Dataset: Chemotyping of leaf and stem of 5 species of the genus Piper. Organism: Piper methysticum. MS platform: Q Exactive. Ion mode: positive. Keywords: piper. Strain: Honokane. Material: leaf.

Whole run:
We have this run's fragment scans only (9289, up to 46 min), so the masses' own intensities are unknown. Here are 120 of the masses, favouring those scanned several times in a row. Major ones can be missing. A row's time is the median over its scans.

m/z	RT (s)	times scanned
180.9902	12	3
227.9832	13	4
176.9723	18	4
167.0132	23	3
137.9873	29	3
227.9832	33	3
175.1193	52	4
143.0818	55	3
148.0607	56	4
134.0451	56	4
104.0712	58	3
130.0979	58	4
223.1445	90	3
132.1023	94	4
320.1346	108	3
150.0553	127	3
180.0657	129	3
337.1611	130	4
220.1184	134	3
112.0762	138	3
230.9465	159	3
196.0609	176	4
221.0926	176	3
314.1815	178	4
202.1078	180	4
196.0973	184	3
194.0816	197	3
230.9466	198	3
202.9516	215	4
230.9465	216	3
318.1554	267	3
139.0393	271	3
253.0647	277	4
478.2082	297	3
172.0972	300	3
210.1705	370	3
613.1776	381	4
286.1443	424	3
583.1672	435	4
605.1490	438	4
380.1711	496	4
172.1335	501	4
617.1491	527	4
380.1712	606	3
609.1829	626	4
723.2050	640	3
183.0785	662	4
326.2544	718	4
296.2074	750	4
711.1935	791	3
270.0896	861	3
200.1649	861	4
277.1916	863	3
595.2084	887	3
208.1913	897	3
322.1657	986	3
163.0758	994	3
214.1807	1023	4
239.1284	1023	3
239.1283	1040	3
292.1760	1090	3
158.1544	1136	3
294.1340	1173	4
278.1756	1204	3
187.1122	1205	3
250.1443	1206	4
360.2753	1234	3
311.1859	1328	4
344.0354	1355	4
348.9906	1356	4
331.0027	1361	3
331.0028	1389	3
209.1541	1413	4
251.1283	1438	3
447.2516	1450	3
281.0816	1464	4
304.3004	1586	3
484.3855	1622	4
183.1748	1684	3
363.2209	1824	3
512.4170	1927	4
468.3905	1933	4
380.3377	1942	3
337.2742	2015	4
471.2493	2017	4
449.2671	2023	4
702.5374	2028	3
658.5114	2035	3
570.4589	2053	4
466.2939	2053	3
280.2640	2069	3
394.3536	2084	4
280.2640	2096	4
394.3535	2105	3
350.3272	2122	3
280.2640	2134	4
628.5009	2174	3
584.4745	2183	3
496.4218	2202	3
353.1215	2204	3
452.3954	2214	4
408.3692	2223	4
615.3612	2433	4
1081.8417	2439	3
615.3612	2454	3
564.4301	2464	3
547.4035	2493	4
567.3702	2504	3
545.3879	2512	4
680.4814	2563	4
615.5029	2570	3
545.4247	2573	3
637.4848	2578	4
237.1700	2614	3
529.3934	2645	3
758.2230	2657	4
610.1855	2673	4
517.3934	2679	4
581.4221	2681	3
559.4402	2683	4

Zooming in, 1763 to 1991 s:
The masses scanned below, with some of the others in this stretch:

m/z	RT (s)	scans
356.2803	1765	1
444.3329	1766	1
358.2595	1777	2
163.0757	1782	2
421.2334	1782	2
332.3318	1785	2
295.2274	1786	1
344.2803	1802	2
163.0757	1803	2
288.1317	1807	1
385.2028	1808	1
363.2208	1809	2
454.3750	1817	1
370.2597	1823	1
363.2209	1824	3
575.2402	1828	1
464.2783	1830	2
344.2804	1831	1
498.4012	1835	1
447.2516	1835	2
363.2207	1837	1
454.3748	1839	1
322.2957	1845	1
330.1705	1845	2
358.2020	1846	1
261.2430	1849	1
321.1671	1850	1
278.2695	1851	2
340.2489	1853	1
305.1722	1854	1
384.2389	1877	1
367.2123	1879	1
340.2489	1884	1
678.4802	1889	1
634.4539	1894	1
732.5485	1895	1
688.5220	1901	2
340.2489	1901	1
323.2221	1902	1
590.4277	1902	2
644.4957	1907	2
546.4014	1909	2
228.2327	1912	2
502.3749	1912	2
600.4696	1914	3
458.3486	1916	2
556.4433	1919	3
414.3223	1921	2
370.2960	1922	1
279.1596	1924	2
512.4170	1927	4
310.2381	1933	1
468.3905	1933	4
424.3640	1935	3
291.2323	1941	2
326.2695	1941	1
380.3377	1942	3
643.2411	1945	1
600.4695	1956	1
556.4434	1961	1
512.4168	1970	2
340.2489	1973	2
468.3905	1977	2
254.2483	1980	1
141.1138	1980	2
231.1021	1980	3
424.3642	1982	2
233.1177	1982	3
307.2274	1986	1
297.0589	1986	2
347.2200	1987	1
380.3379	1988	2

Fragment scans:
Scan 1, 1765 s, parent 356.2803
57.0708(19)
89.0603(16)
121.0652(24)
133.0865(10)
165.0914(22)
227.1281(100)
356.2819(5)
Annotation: Composition C20H38NO4+; not identified further. Confidence 1.00.
Annotated peaks:
  356.2819 C20H38NO4+ precursor
  227.1281 C12H19O4+
  165.0914 C10H13O2+
  121.0652 C8H9O+
  57.0708 C4H9+

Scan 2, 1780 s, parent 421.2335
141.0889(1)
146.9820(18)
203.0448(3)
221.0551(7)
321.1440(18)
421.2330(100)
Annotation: Likely formula C18H39O7P ([M+Na]+, ion C18H39NaO7P+). Confidence 1.00.
Annotated peaks:
  421.2330 C18H39NaO7P+ precursor
  321.1440 C12H27NaO6P+
  221.0551 C6H15NaO5P+
  203.0448 C6H13NaO4P+
  146.9820 C2H5NaO4P+
  141.0889 C6H14NaO2+
Ranked candidates for C18H39O7P [M+Na]+:
  Tri(butoxyethyl)phosphate, CCCCOCCOP(=O)(OCCOCCCC)OCCOCCCC (0.17)
  not listed (0.83)

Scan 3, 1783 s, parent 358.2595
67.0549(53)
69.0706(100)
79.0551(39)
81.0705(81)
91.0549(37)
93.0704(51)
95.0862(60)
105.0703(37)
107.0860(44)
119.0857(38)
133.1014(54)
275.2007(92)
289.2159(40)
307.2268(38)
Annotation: Composition C19H36NO5+; not identified further. Confidence 1.00.
Annotated peaks:
  275.2007 C18H27O2+
  133.1014 C10H13+
  119.0857 C9H11+
  107.0860 C8H11+
  105.0703 C8H9+
  95.0862 C7H11+
  93.0704 C7H9+
  91.0549 C7H7+
  81.0705 C6H9+
  79.0551 C6H7+
  69.0706 C5H9+
  67.0549 C5H7+

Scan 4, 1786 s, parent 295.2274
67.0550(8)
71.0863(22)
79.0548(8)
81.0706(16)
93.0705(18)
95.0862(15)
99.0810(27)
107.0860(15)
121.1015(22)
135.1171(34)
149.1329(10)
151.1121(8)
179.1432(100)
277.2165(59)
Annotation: Likely formula C18H30O3 ([M+H]+, ion C18H31O3+). Confidence 0.91.
Annotated peaks:
  277.2165 C18H29O2+ loss of H2O
  179.1432 C12H19O+
  151.1121 C10H15O+
  149.1329 C11H17+
  135.1171 C10H15+
  121.1015 C9H13+
  107.0860 C8H11+
  99.0810 C6H11O+
  95.0862 C7H11+
  93.0705 C7H9+
  81.0706 C6H9+
  79.0548 C6H7+
  71.0863 C5H11+
  67.0550 C5H7+

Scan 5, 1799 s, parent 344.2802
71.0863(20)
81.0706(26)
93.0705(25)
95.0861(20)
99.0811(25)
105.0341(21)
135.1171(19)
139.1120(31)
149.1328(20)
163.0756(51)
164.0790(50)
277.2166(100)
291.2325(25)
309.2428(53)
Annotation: Likely formula C19H34O4 ([M+NH4]+, ion C19H38NO4+). Confidence 0.81.
Annotated peaks:
  309.2428 C19H33O3+ loss of H2O + NH3
  291.2325 C19H31O2+ loss of 2 H2O + NH3
  277.2166 C18H29O2+
  163.0756 C10H11O2+
  149.1328 C11H17+
  139.1120 C9H15O+
  135.1171 C10H15+
  105.0341 C7H5O+
  99.0811 C6H11O+
  95.0861 C7H11+
  93.0705 C7H9+
  81.0706 C6H9+
  71.0863 C5H11+

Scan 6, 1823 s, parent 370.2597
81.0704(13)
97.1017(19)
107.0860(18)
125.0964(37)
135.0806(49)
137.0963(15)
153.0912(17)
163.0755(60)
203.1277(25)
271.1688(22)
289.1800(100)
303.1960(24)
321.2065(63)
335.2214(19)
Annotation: Composition C20H36NO5+; not identified further. Confidence 0.99.
Annotated peaks:
  335.2214 C20H31O4+ loss of H2O + NH3
  321.2065 C19H29O4+
  303.1960 C19H27O3+
  289.1800 C18H25O3+
  271.1688 C18H23O2+
  203.1277 C10H19O4+
  163.0755 C10H11O2+
  153.0912 C9H13O2+
  137.0963 C9H13O+
  135.0806 C9H11O+
  125.0964 C8H13O+
  107.0860 C8H11+
  97.1017 C7H13+
  81.0704 C6H9+

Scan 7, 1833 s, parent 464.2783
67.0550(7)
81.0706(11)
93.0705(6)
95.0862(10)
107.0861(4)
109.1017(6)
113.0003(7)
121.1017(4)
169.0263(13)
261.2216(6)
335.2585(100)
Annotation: Composition C22H43NO7P+; not identified further. Confidence 1.00.
Annotated peaks:
  335.2585 C21H35O3+
  261.2216 C18H29O+
  169.0263 C4H10O5P+
  121.1017 C9H13+
  113.0003 CH6O4P+
  109.1017 C8H13+
  107.0861 C8H11+
  95.0862 C7H11+
  93.0705 C7H9+
  81.0706 C6H9+
  67.0550 C5H7+

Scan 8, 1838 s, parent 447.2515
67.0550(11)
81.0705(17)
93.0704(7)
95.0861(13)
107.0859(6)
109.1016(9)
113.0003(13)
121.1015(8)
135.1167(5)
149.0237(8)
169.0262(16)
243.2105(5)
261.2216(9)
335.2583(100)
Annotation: Likely formula C22H39O7P ([M+H]+, ion C22H40O7P+). Confidence 0.96.
Annotated peaks:
  335.2583 C21H35O3+
  261.2216 C18H29O+
  243.2105 C18H27+
  169.0262 C4H10O5P+
  149.0237 C8H5O3+
  135.1167 C10H15+
  121.1015 C9H13+
  113.0003 CH6O4P+
  109.1016 C8H13+
  107.0859 C8H11+
  95.0861 C7H11+
  93.0704 C7H9+
  81.0705 C6H9+
  67.0550 C5H7+
Ranked candidates for C22H39O7P [M+H]+:
  CCC=CCC=CCC=CCCCCCCCC(=O)OCC(O)COP(=O)(O)OC (in silico) (0.11)
  CCC=CCC=CCC=CCCCCCCCC(=O)OC(CO)COP(=O)(O)OC (in silico) (0.04)
  not listed (0.85)

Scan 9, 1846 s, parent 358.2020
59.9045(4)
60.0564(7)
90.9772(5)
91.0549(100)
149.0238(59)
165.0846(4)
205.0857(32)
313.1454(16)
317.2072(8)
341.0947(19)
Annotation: Likely formula C21H24O4 ([M+NH4]+, ion C21H28NO4+). Confidence 0.95.
Annotated peaks:
  205.0857 C12H13O3+
  149.0238 C8H5O3+
  91.0549 C7H7+
Ranked candidates for C21H24O4 [M+NH4]+:
  1-O-butyl 2-O-(1-phenylpropyl) benzene-1,2-dicarboxylate, CCCCOC(=O)c1ccccc1C(=O)OC(CC)c1ccccc1 (0.11)
  1-O-butyl 2-O-(3-phenylpropyl) benzene-1,2-dicarboxylate, CCCCOC(=O)c1ccccc1C(=O)OCCCc1ccccc1 (0.06)
  1-O-butyl 3-O-(3-phenylpropyl) benzene-1,3-dicarboxylate, CCCCOC(=O)c1cccc(C(=O)OCCCc2ccccc2)c1 (0.03)
  not listed (0.80)

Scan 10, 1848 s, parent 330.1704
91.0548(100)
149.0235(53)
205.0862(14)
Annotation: Composition C19H24NO4+; not identified further. Confidence 0.99.
Annotated peaks:
  205.0862 C12H13O3+
  149.0235 C8H5O3+
  91.0548 C7H7+

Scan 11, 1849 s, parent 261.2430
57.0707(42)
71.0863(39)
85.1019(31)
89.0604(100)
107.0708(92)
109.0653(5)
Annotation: Likely 2-(2-undecoxyethoxy)ethanol, CCCCCCCCCCCOCCOCCO or a close isomer (C15H32O3, [M+H]+). Confidence 0.74.
Annotated peaks:
  107.0708 C4H11O3+
  85.1019 C6H13+
  71.0863 C5H11+
  57.0707 C4H9+

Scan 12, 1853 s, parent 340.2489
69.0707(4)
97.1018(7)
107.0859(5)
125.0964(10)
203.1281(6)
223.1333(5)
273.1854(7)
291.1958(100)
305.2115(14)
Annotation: Composition C19H34NO4+; not identified further. Confidence 0.99.
Annotated peaks:
  305.2115 C19H29O3+ loss of H2O + NH3
  291.1958 C18H27O3+
  273.1854 C18H25O2+
  223.1333 C13H19O3+
  203.1281 C10H19O4+
  125.0964 C8H13O+
  107.0859 C8H11+
  97.1018 C7H13+
  69.0707 C5H9+

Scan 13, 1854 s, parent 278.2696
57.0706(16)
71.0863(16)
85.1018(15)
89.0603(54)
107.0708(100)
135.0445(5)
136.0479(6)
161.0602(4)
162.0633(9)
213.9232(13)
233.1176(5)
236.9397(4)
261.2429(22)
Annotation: Elutes with scan 11, and together they fit one molecule, C15H32O3, as [M+H]+ there and [M+NH4]+ here. So this ion is probably C15H36NO3+.
Annotated peaks:
  261.2429 C15H33O3+ loss of NH3
  107.0708 C4H11O3+
  85.1018 C6H13+
  71.0863 C5H11+
  57.0706 C4H9+
Ranked candidates for C15H32O3 [M+NH4]+:
  2-(2-undecoxyethoxy)ethanol, CCCCCCCCCCCOCCOCCO (0.40)
  2-[2-(9-methyldecoxy)ethoxy]ethanol, CC(C)CCCCCCCCOCCOCCO (0.05)
  not listed (0.55)

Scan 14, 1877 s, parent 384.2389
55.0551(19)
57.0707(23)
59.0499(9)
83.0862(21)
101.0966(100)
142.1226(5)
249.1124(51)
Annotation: Composition C20H34NO6+; not identified further. Confidence 1.00.
Annotated peaks:
  101.0966 C6H13O+
  83.0862 C6H11+
  59.0499 C3H7O+
  57.0707 C4H9+
  55.0551 C4H7+

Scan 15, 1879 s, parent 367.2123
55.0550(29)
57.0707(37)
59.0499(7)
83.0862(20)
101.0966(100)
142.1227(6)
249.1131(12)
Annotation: Tentatively Bis(2-butoxyethyl) phthalate, CCCCOCCOC(=O)c1ccccc1C(=O)OCCOCCCC or a related isomer (C20H30O6, [M+H]+). Confidence 0.68. Class: Benzene and substituted derivatives.
Annotated peaks:
  249.1131 C14H17O4+
  101.0966 C6H13O+
  83.0862 C6H11+
  59.0499 C3H7O+
  57.0707 C4H9+
  55.0550 C4H7+
Ranked candidates for C20H30O6 [M+H]+:
  Bis(2-butoxyethyl) phthalate, CCCCOCCOC(=O)c1ccccc1C(=O)OCCOCCCC (0.26)
  not listed (0.74)

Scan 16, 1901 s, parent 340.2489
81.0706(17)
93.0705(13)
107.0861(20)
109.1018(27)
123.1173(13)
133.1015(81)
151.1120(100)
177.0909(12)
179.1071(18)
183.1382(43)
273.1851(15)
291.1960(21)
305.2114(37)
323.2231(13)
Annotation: Composition C19H34NO4+; not identified further. Confidence 1.00.
Annotated peaks:
  323.2231 C19H31O4+ loss of NH3
  305.2114 C19H29O3+ loss of H2O + NH3
  291.1960 C18H27O3+
  273.1851 C18H25O2+
  183.1382 C11H19O2+
  179.1071 C11H15O2+
  177.0909 C11H13O2+
  151.1120 C10H15O+
  133.1015 C10H13+
  123.1173 C9H15+
  109.1018 C8H13+
  107.0861 C8H11+
  93.0705 C7H9+
  81.0706 C6H9+

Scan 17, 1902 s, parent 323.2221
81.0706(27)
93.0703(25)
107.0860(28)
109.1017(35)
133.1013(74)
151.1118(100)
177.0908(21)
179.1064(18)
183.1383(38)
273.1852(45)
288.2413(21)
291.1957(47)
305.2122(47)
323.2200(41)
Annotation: Likely formula C19H30O4 ([M+H]+, ion C19H31O4+). Confidence 0.77.
Annotated peaks:
  323.2200 C19H31O4+ precursor
  305.2122 C19H29O3+ loss of H2O
  291.1957 C18H27O3+ loss of CH4O
  273.1852 C18H25O2+
  183.1383 C11H19O2+
  179.1064 C11H15O2+
  177.0908 C11H13O2+
  151.1118 C10H15O+
  133.1013 C10H13+
  109.1017 C8H13+
  107.0860 C8H11+
  93.0703 C7H9+
  81.0706 C6H9+

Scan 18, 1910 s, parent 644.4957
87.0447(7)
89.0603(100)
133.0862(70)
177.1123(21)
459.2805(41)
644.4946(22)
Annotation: Likely formula C32H66O11 ([M+NH4]+, ion C32H70NO11+). Confidence 0.90.
Annotated peaks:
  644.4946 C32H70NO11+ precursor
  459.2805 C20H43O11+
  177.1123 C8H17O4+
  133.0862 C6H13O3+
  89.0603 C4H9O2+
  87.0447 C4H7O2+
Ranked candidates for C32H66O11 [M+NH4]+:
  CCCCCCCCCCCCOCCOCCOCCOCCOCCOCCOCCOCCOCCOCCO (0.37)
  CC(C)CC(C)CC(CC(C)C)OCCOCCOCCOCCOCCOCCOCCOCCOCCOCCO (0.06)
  CCCCCCCCCCC(C)OCCOCCOCCOCCOCCOCCOCCOCCOCCOCCO (in silico) (0.04)
  not listed (0.53)

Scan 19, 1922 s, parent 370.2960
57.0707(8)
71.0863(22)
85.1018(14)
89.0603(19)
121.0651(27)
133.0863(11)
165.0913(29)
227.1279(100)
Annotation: Likely formula C21H36O4 ([M+NH4]+, ion C21H40NO4+). Confidence 0.97.
Annotated peaks:
  227.1279 C12H19O4+
  165.0913 C10H13O2+
  121.0651 C8H9O+
  85.1018 C6H13+
  71.0863 C5H11+
  57.0707 C4H9+
Ranked candidates for C21H36O4 [M+NH4]+:
  CCCCCCC(C)(C)c1ccc(OCCOCCOCCO)cc1 (0.29)
  not listed (0.71)

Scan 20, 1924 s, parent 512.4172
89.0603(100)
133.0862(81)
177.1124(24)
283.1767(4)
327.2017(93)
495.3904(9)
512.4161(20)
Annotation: Likely formula C26H54O8 ([M+NH4]+, ion C26H58NO8+). Confidence 0.96.
Annotated peaks:
  512.4161 C26H58NO8+ precursor
  495.3904 C26H55O8+ loss of NH3
  327.2017 C14H31O8+
  177.1124 C8H17O4+
  133.0862 C6H13O3+
  89.0603 C4H9O2+

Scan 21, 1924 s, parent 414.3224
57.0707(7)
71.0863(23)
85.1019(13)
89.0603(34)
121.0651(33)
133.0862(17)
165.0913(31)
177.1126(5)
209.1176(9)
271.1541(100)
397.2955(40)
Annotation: Composition C23H44NO5+; not identified further. Confidence 1.00.
Annotated peaks:
  397.2955 C23H41O5+ loss of NH3
  271.1541 C14H23O5+
  209.1176 C12H17O3+
  165.0913 C10H13O2+
  121.0651 C8H9O+
  85.1019 C6H13+
  71.0863 C5H11+
  57.0707 C4H9+

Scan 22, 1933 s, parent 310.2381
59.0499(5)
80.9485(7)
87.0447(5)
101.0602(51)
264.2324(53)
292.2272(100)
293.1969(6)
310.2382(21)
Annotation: Composition C18H32NO3+; not identified further. Confidence 0.96.
Annotated peaks:
  310.2382 C18H32NO3+ precursor
  292.2272 C18H30NO2+ loss of H2O
  264.2324 C17H30NO+ loss of CH2O2
  101.0602 C5H9O2+
  87.0447 C4H7O2+
  59.0499 C3H7O+

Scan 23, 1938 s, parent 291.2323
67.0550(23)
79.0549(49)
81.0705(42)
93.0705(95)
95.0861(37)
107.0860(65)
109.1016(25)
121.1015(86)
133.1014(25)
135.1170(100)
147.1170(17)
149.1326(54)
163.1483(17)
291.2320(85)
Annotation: Composition C19H31O2+; not identified further. Confidence 1.00. Class: Fatty Acyls.
Annotated peaks:
  291.2320 C19H31O2+ precursor
  163.1483 C12H19+
  149.1326 C11H17+
  147.1170 C11H15+
  135.1170 C10H15+
  133.1014 C10H13+
  121.1015 C9H13+
  109.1016 C8H13+
  107.0860 C8H11+
  95.0861 C7H11+
  93.0705 C7H9+
  81.0705 C6H9+
  79.0549 C6H7+
  67.0550 C5H7+

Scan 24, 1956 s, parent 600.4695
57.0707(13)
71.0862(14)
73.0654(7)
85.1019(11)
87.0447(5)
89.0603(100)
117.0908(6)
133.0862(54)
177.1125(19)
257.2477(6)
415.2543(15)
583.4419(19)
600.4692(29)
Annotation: Putatively Polidocanol (C30H62O10, [M+NH4]+): C(CO)OCCOCCOCCOCCOCCOCCOCCOCCOCCCCCCCCCCCC The spectrum does not place double bonds or branches.
Annotated peaks:
  600.4692 C30H66NO10+ precursor
  583.4419 C30H63O10+ loss of NH3
  257.2477 C16H33O2+
  177.1125 C8H17O4+
  133.0862 C6H13O3+
  117.0908 C6H13O2+
  89.0603 C4H9O2+
  85.1019 C6H13+
  73.0654 C4H9O+
  71.0862 C5H11+
  57.0707 C4H9+

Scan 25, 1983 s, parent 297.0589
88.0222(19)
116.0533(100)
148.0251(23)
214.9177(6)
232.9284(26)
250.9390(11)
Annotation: Tentative: Disulfiram (C10H20N2S4, [M+H]+), CCN(CC)C(=S)SSC(=S)N(CC)CC, or a close isomer.

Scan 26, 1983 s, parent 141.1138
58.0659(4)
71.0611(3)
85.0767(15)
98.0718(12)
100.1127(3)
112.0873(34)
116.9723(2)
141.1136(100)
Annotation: Methenamine, C6H12N4, [M+H]+, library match (level 2). SMILES C1N2CN3CN1CN(C2)C3.
Annotated peaks:
  141.1136 C6H13N4+ precursor
  112.0873 C5H10N3+ loss of CH3N
  98.0718 C4H8N3+ loss of C2H5N
  85.0767 C4H9N2+ loss of C2H4N2
  71.0611 C3H7N2+ loss of C3H6N2
  58.0659 C3H8N+ loss of C3H5N3

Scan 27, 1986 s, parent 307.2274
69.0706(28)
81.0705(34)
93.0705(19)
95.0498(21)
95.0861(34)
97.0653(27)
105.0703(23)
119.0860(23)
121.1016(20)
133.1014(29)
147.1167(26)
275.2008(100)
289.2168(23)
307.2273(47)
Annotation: Composition C19H31O3+; not identified further. Confidence 1.00.
Annotated peaks:
  307.2273 C19H31O3+ precursor
  289.2168 C19H29O2+ loss of H2O
  275.2008 C18H27O2+ loss of CH4O
  147.1167 C11H15+
  133.1014 C10H13+
  121.1016 C9H13+
  119.0860 C9H11+
  105.0703 C8H9+
  97.0653 C6H9O+
  95.0861 C7H11+
  95.0498 C6H7O+
  93.0705 C7H9+
  81.0705 C6H9+
  69.0706 C5H9+
Ranked candidates for C19H30O3 [M+H]+:
  CCC=CCC1C(=O)C=CC1CCCCCCCC(=O)OC (0.10)
  not listed (0.90)

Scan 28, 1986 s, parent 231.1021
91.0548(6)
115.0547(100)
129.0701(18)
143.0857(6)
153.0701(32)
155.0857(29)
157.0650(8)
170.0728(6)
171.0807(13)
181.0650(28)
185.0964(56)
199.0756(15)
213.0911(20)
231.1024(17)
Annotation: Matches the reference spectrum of Kawain. Formula C14H14O3, ion [M+H]+, structure COC1=CC(=O)OC(C=Cc2ccccc2)C1.
Annotated peaks:
  231.1024 C14H15O3+ precursor
  213.0911 C14H13O2+ loss of H2O
  199.0756 C13H11O2+ loss of CH4O
  185.0964 C13H13O+ loss of CH2O2
  181.0650 C13H9O+
  171.0807 C12H11O+ loss of C2H4O2
  157.0650 C11H9O+ loss of C3H6O2
  155.0857 C12H11+ loss of C2H4O3
  153.0701 C12H9+ loss of C2H6O3
  143.0857 C11H11+ loss of C3H4O3
  129.0701 C10H9+
  115.0547 C9H7+
  91.0548 C7H7+ benzyl/tropylium

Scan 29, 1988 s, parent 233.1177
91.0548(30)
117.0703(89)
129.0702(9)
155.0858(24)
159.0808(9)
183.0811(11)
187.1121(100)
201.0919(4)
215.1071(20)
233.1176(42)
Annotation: C14H16O3, seen as [M+H]+. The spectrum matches Dihydrokavain, COC1=CC(=O)OC(CCc2ccccc2)C1 (MSI level 2).
Annotated peaks:
  233.1176 C14H17O3+ precursor
  215.1071 C14H15O2+ loss of H2O
  201.0919 C13H13O2+ loss of CH4O
  187.1121 C13H15O+ loss of CH2O2
  183.0811 C13H11O+
  159.0808 C11H11O+ loss of C3H6O2
  155.0858 C12H11+ loss of C2H6O3
  129.0702 C10H9+
  117.0703 C9H9+
  91.0548 C7H7+ benzyl/tropylium

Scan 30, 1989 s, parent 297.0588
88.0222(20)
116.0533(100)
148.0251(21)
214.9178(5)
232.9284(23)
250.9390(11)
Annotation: Putatively Disulfiram (C10H20N2S4, [M+H]+): CCN(CC)C(=S)SSC(=S)N(CC)CC

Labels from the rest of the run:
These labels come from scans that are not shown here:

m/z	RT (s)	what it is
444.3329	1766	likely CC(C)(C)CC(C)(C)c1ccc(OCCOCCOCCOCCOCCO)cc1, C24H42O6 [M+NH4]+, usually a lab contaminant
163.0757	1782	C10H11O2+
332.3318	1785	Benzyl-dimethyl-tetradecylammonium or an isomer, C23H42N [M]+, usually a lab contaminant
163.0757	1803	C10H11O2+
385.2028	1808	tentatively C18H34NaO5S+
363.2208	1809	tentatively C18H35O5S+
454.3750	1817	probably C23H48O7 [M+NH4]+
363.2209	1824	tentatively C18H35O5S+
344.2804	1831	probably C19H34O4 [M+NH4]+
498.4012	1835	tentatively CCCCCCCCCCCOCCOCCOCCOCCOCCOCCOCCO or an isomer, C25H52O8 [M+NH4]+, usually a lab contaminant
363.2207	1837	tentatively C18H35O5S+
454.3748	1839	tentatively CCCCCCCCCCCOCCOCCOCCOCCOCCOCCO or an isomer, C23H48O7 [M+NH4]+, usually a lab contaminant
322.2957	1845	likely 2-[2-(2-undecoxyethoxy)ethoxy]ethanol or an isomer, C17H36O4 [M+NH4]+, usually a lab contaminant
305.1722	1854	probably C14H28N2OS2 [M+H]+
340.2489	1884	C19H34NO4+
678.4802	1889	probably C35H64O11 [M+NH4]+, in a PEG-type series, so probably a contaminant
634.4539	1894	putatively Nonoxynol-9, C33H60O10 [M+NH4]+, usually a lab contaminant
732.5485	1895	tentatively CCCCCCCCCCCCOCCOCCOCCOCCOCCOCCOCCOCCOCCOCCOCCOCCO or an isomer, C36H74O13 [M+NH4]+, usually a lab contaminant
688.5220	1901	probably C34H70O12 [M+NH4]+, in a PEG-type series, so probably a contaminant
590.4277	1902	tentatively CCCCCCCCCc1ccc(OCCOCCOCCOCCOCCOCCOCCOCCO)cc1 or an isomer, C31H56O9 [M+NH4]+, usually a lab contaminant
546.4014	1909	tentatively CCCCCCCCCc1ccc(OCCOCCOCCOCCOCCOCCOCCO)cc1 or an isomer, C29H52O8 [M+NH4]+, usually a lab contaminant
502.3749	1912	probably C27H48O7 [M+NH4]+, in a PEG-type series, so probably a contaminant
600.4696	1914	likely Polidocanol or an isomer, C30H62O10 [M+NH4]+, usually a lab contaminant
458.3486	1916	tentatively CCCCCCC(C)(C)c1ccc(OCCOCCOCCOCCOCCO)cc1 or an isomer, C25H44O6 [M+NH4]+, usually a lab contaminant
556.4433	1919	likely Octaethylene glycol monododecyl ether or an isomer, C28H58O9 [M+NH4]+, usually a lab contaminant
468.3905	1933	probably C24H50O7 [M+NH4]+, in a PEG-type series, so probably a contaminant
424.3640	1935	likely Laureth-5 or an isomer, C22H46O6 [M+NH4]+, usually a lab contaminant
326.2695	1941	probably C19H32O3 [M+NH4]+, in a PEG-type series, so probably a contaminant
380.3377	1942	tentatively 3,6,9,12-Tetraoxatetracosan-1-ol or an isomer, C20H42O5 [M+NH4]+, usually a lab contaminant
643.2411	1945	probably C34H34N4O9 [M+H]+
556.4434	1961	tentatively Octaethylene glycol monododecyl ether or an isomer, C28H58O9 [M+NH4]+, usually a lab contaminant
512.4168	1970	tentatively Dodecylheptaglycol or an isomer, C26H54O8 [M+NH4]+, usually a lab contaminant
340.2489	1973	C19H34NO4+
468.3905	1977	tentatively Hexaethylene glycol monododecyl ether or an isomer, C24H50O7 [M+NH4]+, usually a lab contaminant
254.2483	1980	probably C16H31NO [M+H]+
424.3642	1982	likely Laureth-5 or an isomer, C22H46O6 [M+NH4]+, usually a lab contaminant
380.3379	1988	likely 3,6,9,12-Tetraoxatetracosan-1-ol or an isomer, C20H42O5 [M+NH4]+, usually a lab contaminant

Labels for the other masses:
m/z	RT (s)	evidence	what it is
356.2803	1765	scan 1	C20H38NO4+
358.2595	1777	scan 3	C19H36NO5+
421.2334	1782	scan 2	probably C18H39O7P [M+Na]+
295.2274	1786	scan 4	probably C18H30O3 [M+H]+
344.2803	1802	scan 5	probably C19H34O4 [M+NH4]+
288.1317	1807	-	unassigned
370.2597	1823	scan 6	C20H36NO5+
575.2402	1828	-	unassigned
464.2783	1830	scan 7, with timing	probably [M+NH4]+ of the molecule that gives 447.2516 (C22H39O7P)
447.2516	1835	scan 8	probably C22H39O7P [M+H]+
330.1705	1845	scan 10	C19H24NO4+
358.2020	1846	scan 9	probably C21H24O4 [M+NH4]+
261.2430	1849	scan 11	likely 2-(2-undecoxyethoxy)ethanol or an isomer, C15H32O3 [M+H]+, usually a lab contaminant
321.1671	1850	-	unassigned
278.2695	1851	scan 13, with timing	probably [M+NH4]+ of the molecule that gives 261.2430 (likely 2-(2-undecoxyethoxy)ethanol or an isomer), usually a lab contaminant
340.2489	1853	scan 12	C19H34NO4+
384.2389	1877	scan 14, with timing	probably [M+NH4]+ of the molecule that gives 367.2123 (tentatively Bis(2-butoxyethyl) phthalate or an isomer), usually a lab contaminant
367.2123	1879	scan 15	tentatively Bis(2-butoxyethyl) phthalate or an isomer, C20H30O6 [M+H]+, usually a lab contaminant
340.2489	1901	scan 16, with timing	probably [M+NH4]+ of the molecule that gives 323.2221 (C19H30O4)
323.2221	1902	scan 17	probably C19H30O4 [M+H]+
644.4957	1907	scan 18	probably C32H66O11 [M+NH4]+, in a PEG-type series, so probably a contaminant
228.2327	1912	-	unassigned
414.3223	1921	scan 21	C23H44NO5+, in a PEG-type series, so probably a contaminant
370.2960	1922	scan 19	probably C21H36O4 [M+NH4]+, in a PEG-type series, so probably a contaminant
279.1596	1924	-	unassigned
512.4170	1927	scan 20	probably C26H54O8 [M+NH4]+, in a PEG-type series, so probably a contaminant
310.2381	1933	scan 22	C18H32NO3+
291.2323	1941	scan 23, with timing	probably [M+H-H2O]+ of the molecule that gives 326.2695 (C19H32O3), in a PEG-type series, so probably a contaminant
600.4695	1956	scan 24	putatively Polidocanol or an isomer, C30H62O10 [M+NH4]+, usually a lab contaminant
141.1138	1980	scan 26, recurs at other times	putatively Methenamine, C6H12N4 [M+H]+, usually a lab contaminant (perhaps background, or a peak's tail)
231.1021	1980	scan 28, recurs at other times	putatively Kawain, C14H14O3 [M+H]+ (perhaps background, or a peak's tail)
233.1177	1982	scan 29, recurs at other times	putatively Dihydrokavain, C14H16O3 [M+H]+ (perhaps background, or a peak's tail)
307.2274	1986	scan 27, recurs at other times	C19H31O3+ (perhaps background, or a peak's tail)
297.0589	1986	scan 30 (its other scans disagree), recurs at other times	putatively Disulfiram, C10H20N2S4 [M+H]+ (perhaps background, or a peak's tail)
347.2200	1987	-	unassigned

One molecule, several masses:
- At 1835 s, 2 masses probably come from one molecule, C22H39O7P: 447.2516 [M+H]+ and 464.2783 [M+NH4]+.
- At 1849 s, 2 masses probably come from one molecule, likely 2-(2-undecoxyethoxy)ethanol or an isomer (C15H32O3), usually a lab contaminant: 261.2430 [M+H]+ and 278.2695 [M+NH4]+.
- At 1879 s, 2 masses probably come from one molecule, tentatively Bis(2-butoxyethyl) phthalate or an isomer (C20H30O6), usually a lab contaminant: 367.2123 [M+H]+ and 384.2389 [M+NH4]+.
- At 1902 s, 2 masses probably come from one molecule, C19H30O4: 323.2221 [M+H]+ and 340.2489 [M+NH4]+.
- At 1941 s, 2 masses probably come from one molecule, C19H32O3, in a PEG-type series, so probably a contaminant: 326.2695 [M+NH4]+ and 291.2323 [M+H-H2O]+.